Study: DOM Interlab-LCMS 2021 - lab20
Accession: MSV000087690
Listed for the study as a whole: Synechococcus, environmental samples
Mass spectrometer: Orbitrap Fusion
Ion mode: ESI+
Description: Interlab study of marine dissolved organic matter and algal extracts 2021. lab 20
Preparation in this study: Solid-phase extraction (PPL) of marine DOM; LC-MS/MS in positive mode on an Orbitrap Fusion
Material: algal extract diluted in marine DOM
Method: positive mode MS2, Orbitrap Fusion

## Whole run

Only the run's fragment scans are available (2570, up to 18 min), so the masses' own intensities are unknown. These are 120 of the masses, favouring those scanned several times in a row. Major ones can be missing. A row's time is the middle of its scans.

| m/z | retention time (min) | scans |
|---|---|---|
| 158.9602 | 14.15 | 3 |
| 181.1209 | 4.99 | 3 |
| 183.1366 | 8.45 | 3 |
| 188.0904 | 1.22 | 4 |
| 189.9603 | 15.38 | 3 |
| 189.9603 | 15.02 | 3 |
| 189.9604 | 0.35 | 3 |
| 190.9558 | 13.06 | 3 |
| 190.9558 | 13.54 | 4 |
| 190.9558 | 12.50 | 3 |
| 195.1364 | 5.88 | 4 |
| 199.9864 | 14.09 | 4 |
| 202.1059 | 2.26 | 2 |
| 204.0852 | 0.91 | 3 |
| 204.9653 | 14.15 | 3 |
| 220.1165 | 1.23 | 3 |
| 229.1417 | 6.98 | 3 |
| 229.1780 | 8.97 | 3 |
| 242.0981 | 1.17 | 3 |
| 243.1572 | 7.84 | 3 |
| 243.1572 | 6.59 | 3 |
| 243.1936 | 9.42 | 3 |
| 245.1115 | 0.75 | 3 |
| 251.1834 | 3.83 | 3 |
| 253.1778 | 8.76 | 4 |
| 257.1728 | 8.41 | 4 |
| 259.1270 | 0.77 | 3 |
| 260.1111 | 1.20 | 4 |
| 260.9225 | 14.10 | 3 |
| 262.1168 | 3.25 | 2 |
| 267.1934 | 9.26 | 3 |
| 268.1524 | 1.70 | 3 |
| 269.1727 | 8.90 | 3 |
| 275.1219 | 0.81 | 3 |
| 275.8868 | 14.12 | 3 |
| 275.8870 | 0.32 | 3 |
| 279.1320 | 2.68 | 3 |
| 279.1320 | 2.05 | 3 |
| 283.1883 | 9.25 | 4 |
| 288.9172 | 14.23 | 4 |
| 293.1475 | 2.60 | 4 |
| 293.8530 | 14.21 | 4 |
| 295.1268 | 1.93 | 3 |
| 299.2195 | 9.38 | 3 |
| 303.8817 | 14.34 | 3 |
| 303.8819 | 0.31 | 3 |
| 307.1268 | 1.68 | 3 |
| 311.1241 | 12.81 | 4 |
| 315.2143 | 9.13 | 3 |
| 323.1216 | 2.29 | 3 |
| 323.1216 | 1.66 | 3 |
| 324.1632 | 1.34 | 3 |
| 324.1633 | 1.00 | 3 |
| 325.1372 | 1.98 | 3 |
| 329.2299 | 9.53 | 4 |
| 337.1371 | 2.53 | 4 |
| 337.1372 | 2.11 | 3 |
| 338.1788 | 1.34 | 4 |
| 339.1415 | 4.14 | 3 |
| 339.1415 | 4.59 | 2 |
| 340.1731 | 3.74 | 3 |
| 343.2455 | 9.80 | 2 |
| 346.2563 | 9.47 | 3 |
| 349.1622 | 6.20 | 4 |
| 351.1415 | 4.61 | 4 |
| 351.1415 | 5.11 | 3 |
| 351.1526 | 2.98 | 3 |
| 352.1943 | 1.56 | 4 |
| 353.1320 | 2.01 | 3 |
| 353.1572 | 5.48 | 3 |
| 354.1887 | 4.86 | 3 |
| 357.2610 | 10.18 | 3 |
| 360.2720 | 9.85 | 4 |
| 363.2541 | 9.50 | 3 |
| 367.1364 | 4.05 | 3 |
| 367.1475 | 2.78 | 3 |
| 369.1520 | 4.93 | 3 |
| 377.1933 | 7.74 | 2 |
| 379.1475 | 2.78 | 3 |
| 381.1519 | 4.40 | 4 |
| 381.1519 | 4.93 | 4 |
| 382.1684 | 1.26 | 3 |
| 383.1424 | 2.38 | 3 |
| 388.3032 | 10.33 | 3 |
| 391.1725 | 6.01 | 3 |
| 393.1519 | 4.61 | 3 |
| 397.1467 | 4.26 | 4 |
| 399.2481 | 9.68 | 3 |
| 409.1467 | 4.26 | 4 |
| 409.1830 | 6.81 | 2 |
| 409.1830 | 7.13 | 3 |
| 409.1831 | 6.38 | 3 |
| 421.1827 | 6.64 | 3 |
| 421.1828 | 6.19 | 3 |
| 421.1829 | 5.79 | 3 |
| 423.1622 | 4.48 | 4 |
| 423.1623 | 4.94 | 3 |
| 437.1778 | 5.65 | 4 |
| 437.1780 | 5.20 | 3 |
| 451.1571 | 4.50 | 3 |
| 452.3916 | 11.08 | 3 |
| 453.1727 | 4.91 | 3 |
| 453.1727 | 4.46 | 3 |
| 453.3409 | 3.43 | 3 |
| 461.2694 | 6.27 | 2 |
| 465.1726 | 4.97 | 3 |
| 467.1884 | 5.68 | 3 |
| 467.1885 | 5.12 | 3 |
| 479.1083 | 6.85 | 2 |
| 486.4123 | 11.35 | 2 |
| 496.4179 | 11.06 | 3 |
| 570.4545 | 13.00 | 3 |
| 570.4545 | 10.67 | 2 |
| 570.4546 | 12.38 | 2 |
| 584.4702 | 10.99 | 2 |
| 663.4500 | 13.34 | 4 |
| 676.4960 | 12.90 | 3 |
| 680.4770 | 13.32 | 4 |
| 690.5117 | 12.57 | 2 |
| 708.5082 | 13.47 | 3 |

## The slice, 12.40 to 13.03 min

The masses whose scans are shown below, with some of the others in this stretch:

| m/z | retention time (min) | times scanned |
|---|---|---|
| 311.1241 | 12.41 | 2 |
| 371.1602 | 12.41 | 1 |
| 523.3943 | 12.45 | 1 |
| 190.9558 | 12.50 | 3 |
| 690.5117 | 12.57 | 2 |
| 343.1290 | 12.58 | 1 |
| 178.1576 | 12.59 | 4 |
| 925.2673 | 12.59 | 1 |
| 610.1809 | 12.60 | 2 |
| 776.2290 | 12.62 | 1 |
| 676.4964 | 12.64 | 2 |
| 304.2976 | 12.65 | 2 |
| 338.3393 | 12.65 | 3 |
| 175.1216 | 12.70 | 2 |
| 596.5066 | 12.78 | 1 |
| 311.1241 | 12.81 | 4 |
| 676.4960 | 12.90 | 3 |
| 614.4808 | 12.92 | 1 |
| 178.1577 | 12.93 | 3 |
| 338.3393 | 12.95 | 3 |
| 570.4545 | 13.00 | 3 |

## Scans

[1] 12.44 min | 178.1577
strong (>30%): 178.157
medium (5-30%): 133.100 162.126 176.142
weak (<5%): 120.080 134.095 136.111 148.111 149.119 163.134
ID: Likely formula C12H19N ([M+H]+, ion C12H20N+).
Candidates for C12H19N [M+H]+, with the chance of each:
  2,6-Diisopropylaniline, CC(C)c1cccc(C(C)C)c1N, p=0.30
  other, p=0.70
Peak assignments:
  120.080 C8H10N+
  133.100 C10H13+
  134.095 C9H12N+
  136.111 C9H14N+
  148.111 C10H14N+
  149.119 C10H15N+•
  162.126 C11H16N+
  163.134 C11H17N+•
  178.157 C12H20N+ precursor

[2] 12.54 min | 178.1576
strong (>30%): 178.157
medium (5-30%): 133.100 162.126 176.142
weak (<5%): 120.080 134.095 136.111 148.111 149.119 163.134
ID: Likely formula C12H19N ([M+H]+, ion C12H20N+).
Candidates for C12H19N [M+H]+, with the chance of each:
  2,6-Diisopropylaniline, CC(C)c1cccc(C(C)C)c1N, p=0.30
  other, p=0.70
Peak assignments:
  120.080 C8H10N+
  133.100 C10H13+
  134.095 C9H12N+
  136.111 C9H14N+
  148.111 C10H14N+
  149.119 C10H15N+•
  162.126 C11H16N+
  163.134 C11H17N+•
  178.157 C12H20N+ precursor

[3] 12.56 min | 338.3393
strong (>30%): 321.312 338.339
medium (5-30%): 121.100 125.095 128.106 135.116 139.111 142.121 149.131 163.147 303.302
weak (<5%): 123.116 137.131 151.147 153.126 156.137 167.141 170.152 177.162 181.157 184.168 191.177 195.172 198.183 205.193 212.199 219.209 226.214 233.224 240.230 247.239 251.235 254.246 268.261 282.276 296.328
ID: [M+H]+ of FA 22:1 amide, C22H43NO; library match, given at the level the spectrum supports.
Peak assignments:
  121.100 C9H13+
  123.116 C9H15+
  128.106 C7H14NO+
  135.116 C10H15+
  137.131 C10H17+
  139.111 C9H15O+
  142.121 C8H16NO+
  149.131 C11H17+
  151.147 C11H19+
  153.126 C10H17O+
  156.137 C9H18NO+
  163.147 C12H19+
  167.141 C11H19O+
  170.152 C10H20NO+
  177.162 C13H21+
  181.157 C12H21O+
  184.168 C11H22NO+
  195.172 C13H23O+
  198.183 C12H24NO+
  212.199 C13H26NO+
  226.214 C14H28NO+
  240.230 C15H30NO+
  251.235 C17H31O+
  254.246 C16H32NO+
  268.261 C17H34NO+
  282.276 C18H36NO+
  303.302 C22H39+
  321.312 C22H41O+
  338.339 C22H44NO+ precursor

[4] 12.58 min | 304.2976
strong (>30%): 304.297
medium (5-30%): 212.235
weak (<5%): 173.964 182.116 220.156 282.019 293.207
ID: Ion formula C21H38N+; adduct and structure open. Likely class: Benzene and substituted derivatives.
Peak assignments:
  212.235 C14H30N+
  304.297 C21H38N+ precursor

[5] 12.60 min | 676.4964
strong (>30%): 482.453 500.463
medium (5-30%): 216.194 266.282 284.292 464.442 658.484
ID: Likely formula C36H69NO10 ([M+H]+, ion C36H70NO10+).
Candidates for C36H69NO10 [M+H]+, with the chance of each:
  CCCCCCCCCCCCCCCC(O)C(COC1OC(C(=O)O)C(O)C(O)C1O)NC(=O)C(O)CCCCCCCCCC (in silico), p=0.19
  other, p=0.81
Peak assignments:
  216.194 C12H26NO2+
  266.282 C18H36N+
  284.292 C18H38NO+
  464.442 C30H58NO2+
  482.453 C30H60NO3+
  500.463 C30H62NO4+
  658.484 C36H68NO9+

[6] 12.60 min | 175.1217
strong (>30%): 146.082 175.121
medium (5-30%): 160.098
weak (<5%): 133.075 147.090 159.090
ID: Likely formula C11H14N2 ([M+H]+, ion C11H15N2+).
Candidates, with the chance of each:
  6-methyl-2-propyl-1H-benzimidazole, CCCc1nc2ccc(C)cc2[nH]1 as [M+H]+, p=0.19
  1-ethyl-2,3-dimethylbenzimidazol-3-ium, CCn1c(C)[n+](C)c2ccccc21 as [M]+, p=0.03
  other, p=0.78
Peak assignments:
  146.082 C9H10N2+•
  147.090 C9H11N2+
  159.090 C10H11N2+
  160.098 C10H12N2+•
  175.121 C11H15N2+ precursor

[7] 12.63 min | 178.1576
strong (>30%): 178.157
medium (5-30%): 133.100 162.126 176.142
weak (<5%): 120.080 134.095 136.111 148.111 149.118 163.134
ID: Likely formula C12H19N ([M+H]+, ion C12H20N+).
Candidates for C12H19N [M+H]+, with the chance of each:
  2,6-Diisopropylaniline, CC(C)c1cccc(C(C)C)c1N, p=0.30
  other, p=0.70
Peak assignments:
  120.080 C8H10N+
  133.100 C10H13+
  134.095 C9H12N+
  136.111 C9H14N+
  148.111 C10H14N+
  149.118 C10H15N+•
  162.126 C11H16N+
  163.134 C11H17N+•
  178.157 C12H20N+ precursor

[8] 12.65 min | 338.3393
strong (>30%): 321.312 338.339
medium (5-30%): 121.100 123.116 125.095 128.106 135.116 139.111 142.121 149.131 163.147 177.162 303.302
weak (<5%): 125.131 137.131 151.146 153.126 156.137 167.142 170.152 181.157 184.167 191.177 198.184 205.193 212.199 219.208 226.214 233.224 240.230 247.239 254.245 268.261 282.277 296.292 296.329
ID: Lipid FA 22:1 amide (C22H43NO, [M+H]+), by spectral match.
Peak assignments:
  121.100 C9H13+
  123.116 C9H15+
  125.131 C9H17+
  128.106 C7H14NO+
  135.116 C10H15+
  137.131 C10H17+
  139.111 C9H15O+
  142.121 C8H16NO+
  149.131 C11H17+
  151.146 C11H19+
  153.126 C10H17O+
  156.137 C9H18NO+
  163.147 C12H19+
  167.142 C11H19O+
  170.152 C10H20NO+
  177.162 C13H21+
  181.157 C12H21O+
  184.167 C11H22NO+
  198.184 C12H24NO+
  212.199 C13H26NO+
  226.214 C14H28NO+
  240.230 C15H30NO+
  254.245 C16H32NO+
  268.261 C17H34NO+
  282.277 C18H36NO+
  296.292 C19H38NO+
  303.302 C22H39+
  321.312 C22H41O+
  338.339 C22H44NO+ precursor

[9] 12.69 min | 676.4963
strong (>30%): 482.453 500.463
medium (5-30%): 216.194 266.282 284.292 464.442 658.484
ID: Likely formula C36H69NO10 ([M+H]+, ion C36H70NO10+).
Candidates for C36H69NO10 [M+H]+, with the chance of each:
  CCCCCCCCCCCCCCCC(O)C(COC1OC(C(=O)O)C(O)C(O)C1O)NC(=O)C(O)CCCCCCCCCC (in silico), p=0.19
  other, p=0.81
Peak assignments:
  216.194 C12H26NO2+
  266.282 C18H36N+
  284.292 C18H38NO+
  464.442 C30H58NO2+
  482.453 C30H60NO3+
  500.463 C30H62NO4+
  658.484 C36H68NO9+

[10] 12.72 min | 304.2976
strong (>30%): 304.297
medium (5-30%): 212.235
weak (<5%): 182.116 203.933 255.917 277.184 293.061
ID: Ion formula C21H38N+; adduct and structure open.
Peak assignments:
  212.235 C14H30N+
  304.297 C21H38N+ precursor

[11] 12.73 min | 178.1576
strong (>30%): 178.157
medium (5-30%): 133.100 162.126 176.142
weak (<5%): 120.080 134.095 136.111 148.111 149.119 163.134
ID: Likely formula C12H19N ([M+H]+, ion C12H20N+).
Candidates for C12H19N [M+H]+, with the chance of each:
  2,6-Diisopropylaniline, CC(C)c1cccc(C(C)C)c1N, p=0.30
  other, p=0.70
Peak assignments:
  120.080 C8H10N+
  133.100 C10H13+
  134.095 C9H12N+
  136.111 C9H14N+
  148.111 C10H14N+
  149.119 C10H15N+•
  162.126 C11H16N+
  163.134 C11H17N+•
  178.157 C12H20N+ precursor

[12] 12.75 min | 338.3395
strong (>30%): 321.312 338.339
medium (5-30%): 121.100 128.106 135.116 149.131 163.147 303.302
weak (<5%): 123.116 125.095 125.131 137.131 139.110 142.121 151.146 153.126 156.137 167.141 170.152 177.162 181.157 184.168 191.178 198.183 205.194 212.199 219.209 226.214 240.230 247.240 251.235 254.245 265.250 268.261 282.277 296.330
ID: [M+H]+ of FA 22:1 amide, C22H43NO; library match, given at the level the spectrum supports.
Peak assignments:
  121.100 C9H13+
  123.116 C9H15+
  125.131 C9H17+
  128.106 C7H14NO+
  135.116 C10H15+
  137.131 C10H17+
  139.110 C9H15O+
  142.121 C8H16NO+
  149.131 C11H17+
  151.146 C11H19+
  153.126 C10H17O+
  156.137 C9H18NO+
  163.147 C12H19+
  167.141 C11H19O+
  170.152 C10H20NO+
  177.162 C13H21+
  181.157 C12H21O+
  184.168 C11H22NO+
  198.183 C12H24NO+
  212.199 C13H26NO+
  226.214 C14H28NO+
  240.230 C15H30NO+
  251.235 C17H31O+
  254.245 C16H32NO+
  265.250 C18H33O+
  268.261 C17H34NO+
  282.277 C18H36NO+
  303.302 C22H39+
  321.312 C22H41O+
  338.339 C22H44NO+ precursor

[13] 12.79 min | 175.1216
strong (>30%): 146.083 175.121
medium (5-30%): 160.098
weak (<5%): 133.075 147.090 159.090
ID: Likely formula C11H14N2 ([M+H]+, ion C11H15N2+).
Candidates, with the chance of each:
  6-methyl-2-propyl-1H-benzimidazole, CCCc1nc2ccc(C)cc2[nH]1 as [M+H]+, p=0.19
  1-ethyl-2,3-dimethylbenzimidazol-3-ium, CCn1c(C)[n+](C)c2ccccc21 as [M]+, p=0.03
  other, p=0.78
Peak assignments:
  146.083 C9H10N2+•
  147.090 C9H11N2+
  159.090 C10H11N2+
  160.098 C10H12N2+•
  175.121 C11H15N2+ precursor

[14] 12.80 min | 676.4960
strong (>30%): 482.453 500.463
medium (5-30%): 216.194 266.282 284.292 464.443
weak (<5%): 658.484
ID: Likely formula C36H69NO10 ([M+H]+, ion C36H70NO10+).
Candidates for C36H69NO10 [M+H]+, with the chance of each:
  CCCCCCCCCCCCCCCC(O)C(COC1OC(C(=O)O)C(O)C(O)C1O)NC(=O)C(O)CCCCCCCCCC (in silico), p=0.19
  other, p=0.81
Peak assignments:
  216.194 C12H26NO2+
  266.282 C18H36N+
  284.292 C18H38NO+
  464.443 C30H58NO2+
  482.453 C30H60NO3+
  500.463 C30H62NO4+
  658.484 C36H68NO9+

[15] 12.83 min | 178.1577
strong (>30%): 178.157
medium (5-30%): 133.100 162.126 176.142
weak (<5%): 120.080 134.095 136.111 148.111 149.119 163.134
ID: Likely formula C12H19N ([M+H]+, ion C12H20N+).
Candidates for C12H19N [M+H]+, with the chance of each:
  2,6-Diisopropylaniline, CC(C)c1cccc(C(C)C)c1N, p=0.30
  other, p=0.70
Peak assignments:
  120.080 C8H10N+
  133.100 C10H13+
  134.095 C9H12N+
  136.111 C9H14N+
  148.111 C10H14N+
  149.119 C10H15N+•
  162.126 C11H16N+
  163.134 C11H17N+•
  178.157 C12H20N+ precursor

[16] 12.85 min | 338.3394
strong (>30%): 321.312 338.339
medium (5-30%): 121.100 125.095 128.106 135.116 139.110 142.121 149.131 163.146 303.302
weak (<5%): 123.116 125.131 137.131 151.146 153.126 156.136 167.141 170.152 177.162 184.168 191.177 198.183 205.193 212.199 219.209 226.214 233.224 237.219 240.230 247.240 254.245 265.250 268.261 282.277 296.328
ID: C22H43NO, seen as [M+H]+: FA 22:1 amide.
Peak assignments:
  121.100 C9H13+
  123.116 C9H15+
  125.131 C9H17+
  128.106 C7H14NO+
  135.116 C10H15+
  137.131 C10H17+
  139.110 C9H15O+
  142.121 C8H16NO+
  149.131 C11H17+
  151.146 C11H19+
  153.126 C10H17O+
  156.136 C9H18NO+
  163.146 C12H19+
  167.141 C11H19O+
  170.152 C10H20NO+
  177.162 C13H21+
  184.168 C11H22NO+
  198.183 C12H24NO+
  212.199 C13H26NO+
  226.214 C14H28NO+
  237.219 C16H29O+
  240.230 C15H30NO+
  254.245 C16H32NO+
  265.250 C18H33O+
  268.261 C17H34NO+
  282.277 C18H36NO+
  303.302 C22H39+
  321.312 C22H41O+
  338.339 C22H44NO+ precursor

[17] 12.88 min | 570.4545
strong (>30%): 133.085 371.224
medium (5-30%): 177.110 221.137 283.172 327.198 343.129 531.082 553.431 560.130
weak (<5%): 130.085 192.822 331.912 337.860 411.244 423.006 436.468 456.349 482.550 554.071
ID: Likely formula C29H60O9 ([M+NH4]+, ion C29H64NO9+).
Candidates for C29H60O9 [M+NH4]+, with the chance of each:
  CCCCCCCCCCCC(C)OCCOCCOCCOCCOCCOCCOCCOCCO, p=0.23
  CCCCCCCCCCCCCOCCOCCOCCOCCOCCOCCOCCOCCO, p=0.06
  CCCCCCC(CCCCCC)OCCOCCOCCOCCOCCOCCOCCOCCO (in silico), p=0.03
  other, p=0.68
Peak assignments:
  133.085 C6H13O3+
  177.110 C8H17O4+
  221.137 C10H21O5+
  283.172 C12H27O7+
  327.198 C14H31O8+
  371.224 C16H35O9+

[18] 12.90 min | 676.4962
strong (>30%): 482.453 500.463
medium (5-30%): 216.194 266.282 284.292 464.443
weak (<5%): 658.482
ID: Likely formula C36H69NO10 ([M+H]+, ion C36H70NO10+).
Candidates for C36H69NO10 [M+H]+, with the chance of each:
  CCCCCCCCCCCCCCCC(O)C(COC1OC(C(=O)O)C(O)C(O)C1O)NC(=O)C(O)CCCCCCCCCC (in silico), p=0.19
  other, p=0.81
Peak assignments:
  216.194 C12H26NO2+
  266.282 C18H36N+
  284.292 C18H38NO+
  464.443 C30H58NO2+
  482.453 C30H60NO3+
  500.463 C30H62NO4+

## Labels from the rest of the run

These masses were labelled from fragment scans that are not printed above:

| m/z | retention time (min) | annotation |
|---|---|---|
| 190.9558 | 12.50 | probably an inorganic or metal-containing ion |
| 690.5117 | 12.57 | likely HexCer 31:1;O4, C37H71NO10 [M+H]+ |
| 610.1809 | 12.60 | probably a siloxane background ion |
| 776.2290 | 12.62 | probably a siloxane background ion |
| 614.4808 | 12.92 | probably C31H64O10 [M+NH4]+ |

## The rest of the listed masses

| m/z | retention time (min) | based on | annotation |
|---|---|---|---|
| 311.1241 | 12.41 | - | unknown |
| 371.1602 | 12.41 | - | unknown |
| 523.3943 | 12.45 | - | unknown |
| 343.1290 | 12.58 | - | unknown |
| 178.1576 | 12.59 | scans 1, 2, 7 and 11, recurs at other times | probably C12H19N [M+H]+ (perhaps background, or a peak's tail) |
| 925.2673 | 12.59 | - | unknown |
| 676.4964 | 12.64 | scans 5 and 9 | probably C36H69NO10 [M+H]+ |
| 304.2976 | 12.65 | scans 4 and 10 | C21H38N+ |
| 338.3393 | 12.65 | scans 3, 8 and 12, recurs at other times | putatively FA 22:1 amide, C22H43NO [M+H]+, usually a lab contaminant (perhaps background, or a peak's tail) |
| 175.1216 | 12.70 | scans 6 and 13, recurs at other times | probably C11H14N2 [M+H]+ (perhaps background, or a peak's tail) |
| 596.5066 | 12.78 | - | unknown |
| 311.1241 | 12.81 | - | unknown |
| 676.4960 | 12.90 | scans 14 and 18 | probably C36H69NO10 [M+H]+ |
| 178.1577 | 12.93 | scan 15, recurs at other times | probably C12H19N [M+H]+ (perhaps background, or a peak's tail) |
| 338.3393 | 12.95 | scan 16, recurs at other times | putatively FA 22:1 amide, C22H43NO [M+H]+, usually a lab contaminant (perhaps background, or a peak's tail) |
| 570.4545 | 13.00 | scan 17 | probably C29H60O9 [M+NH4]+ |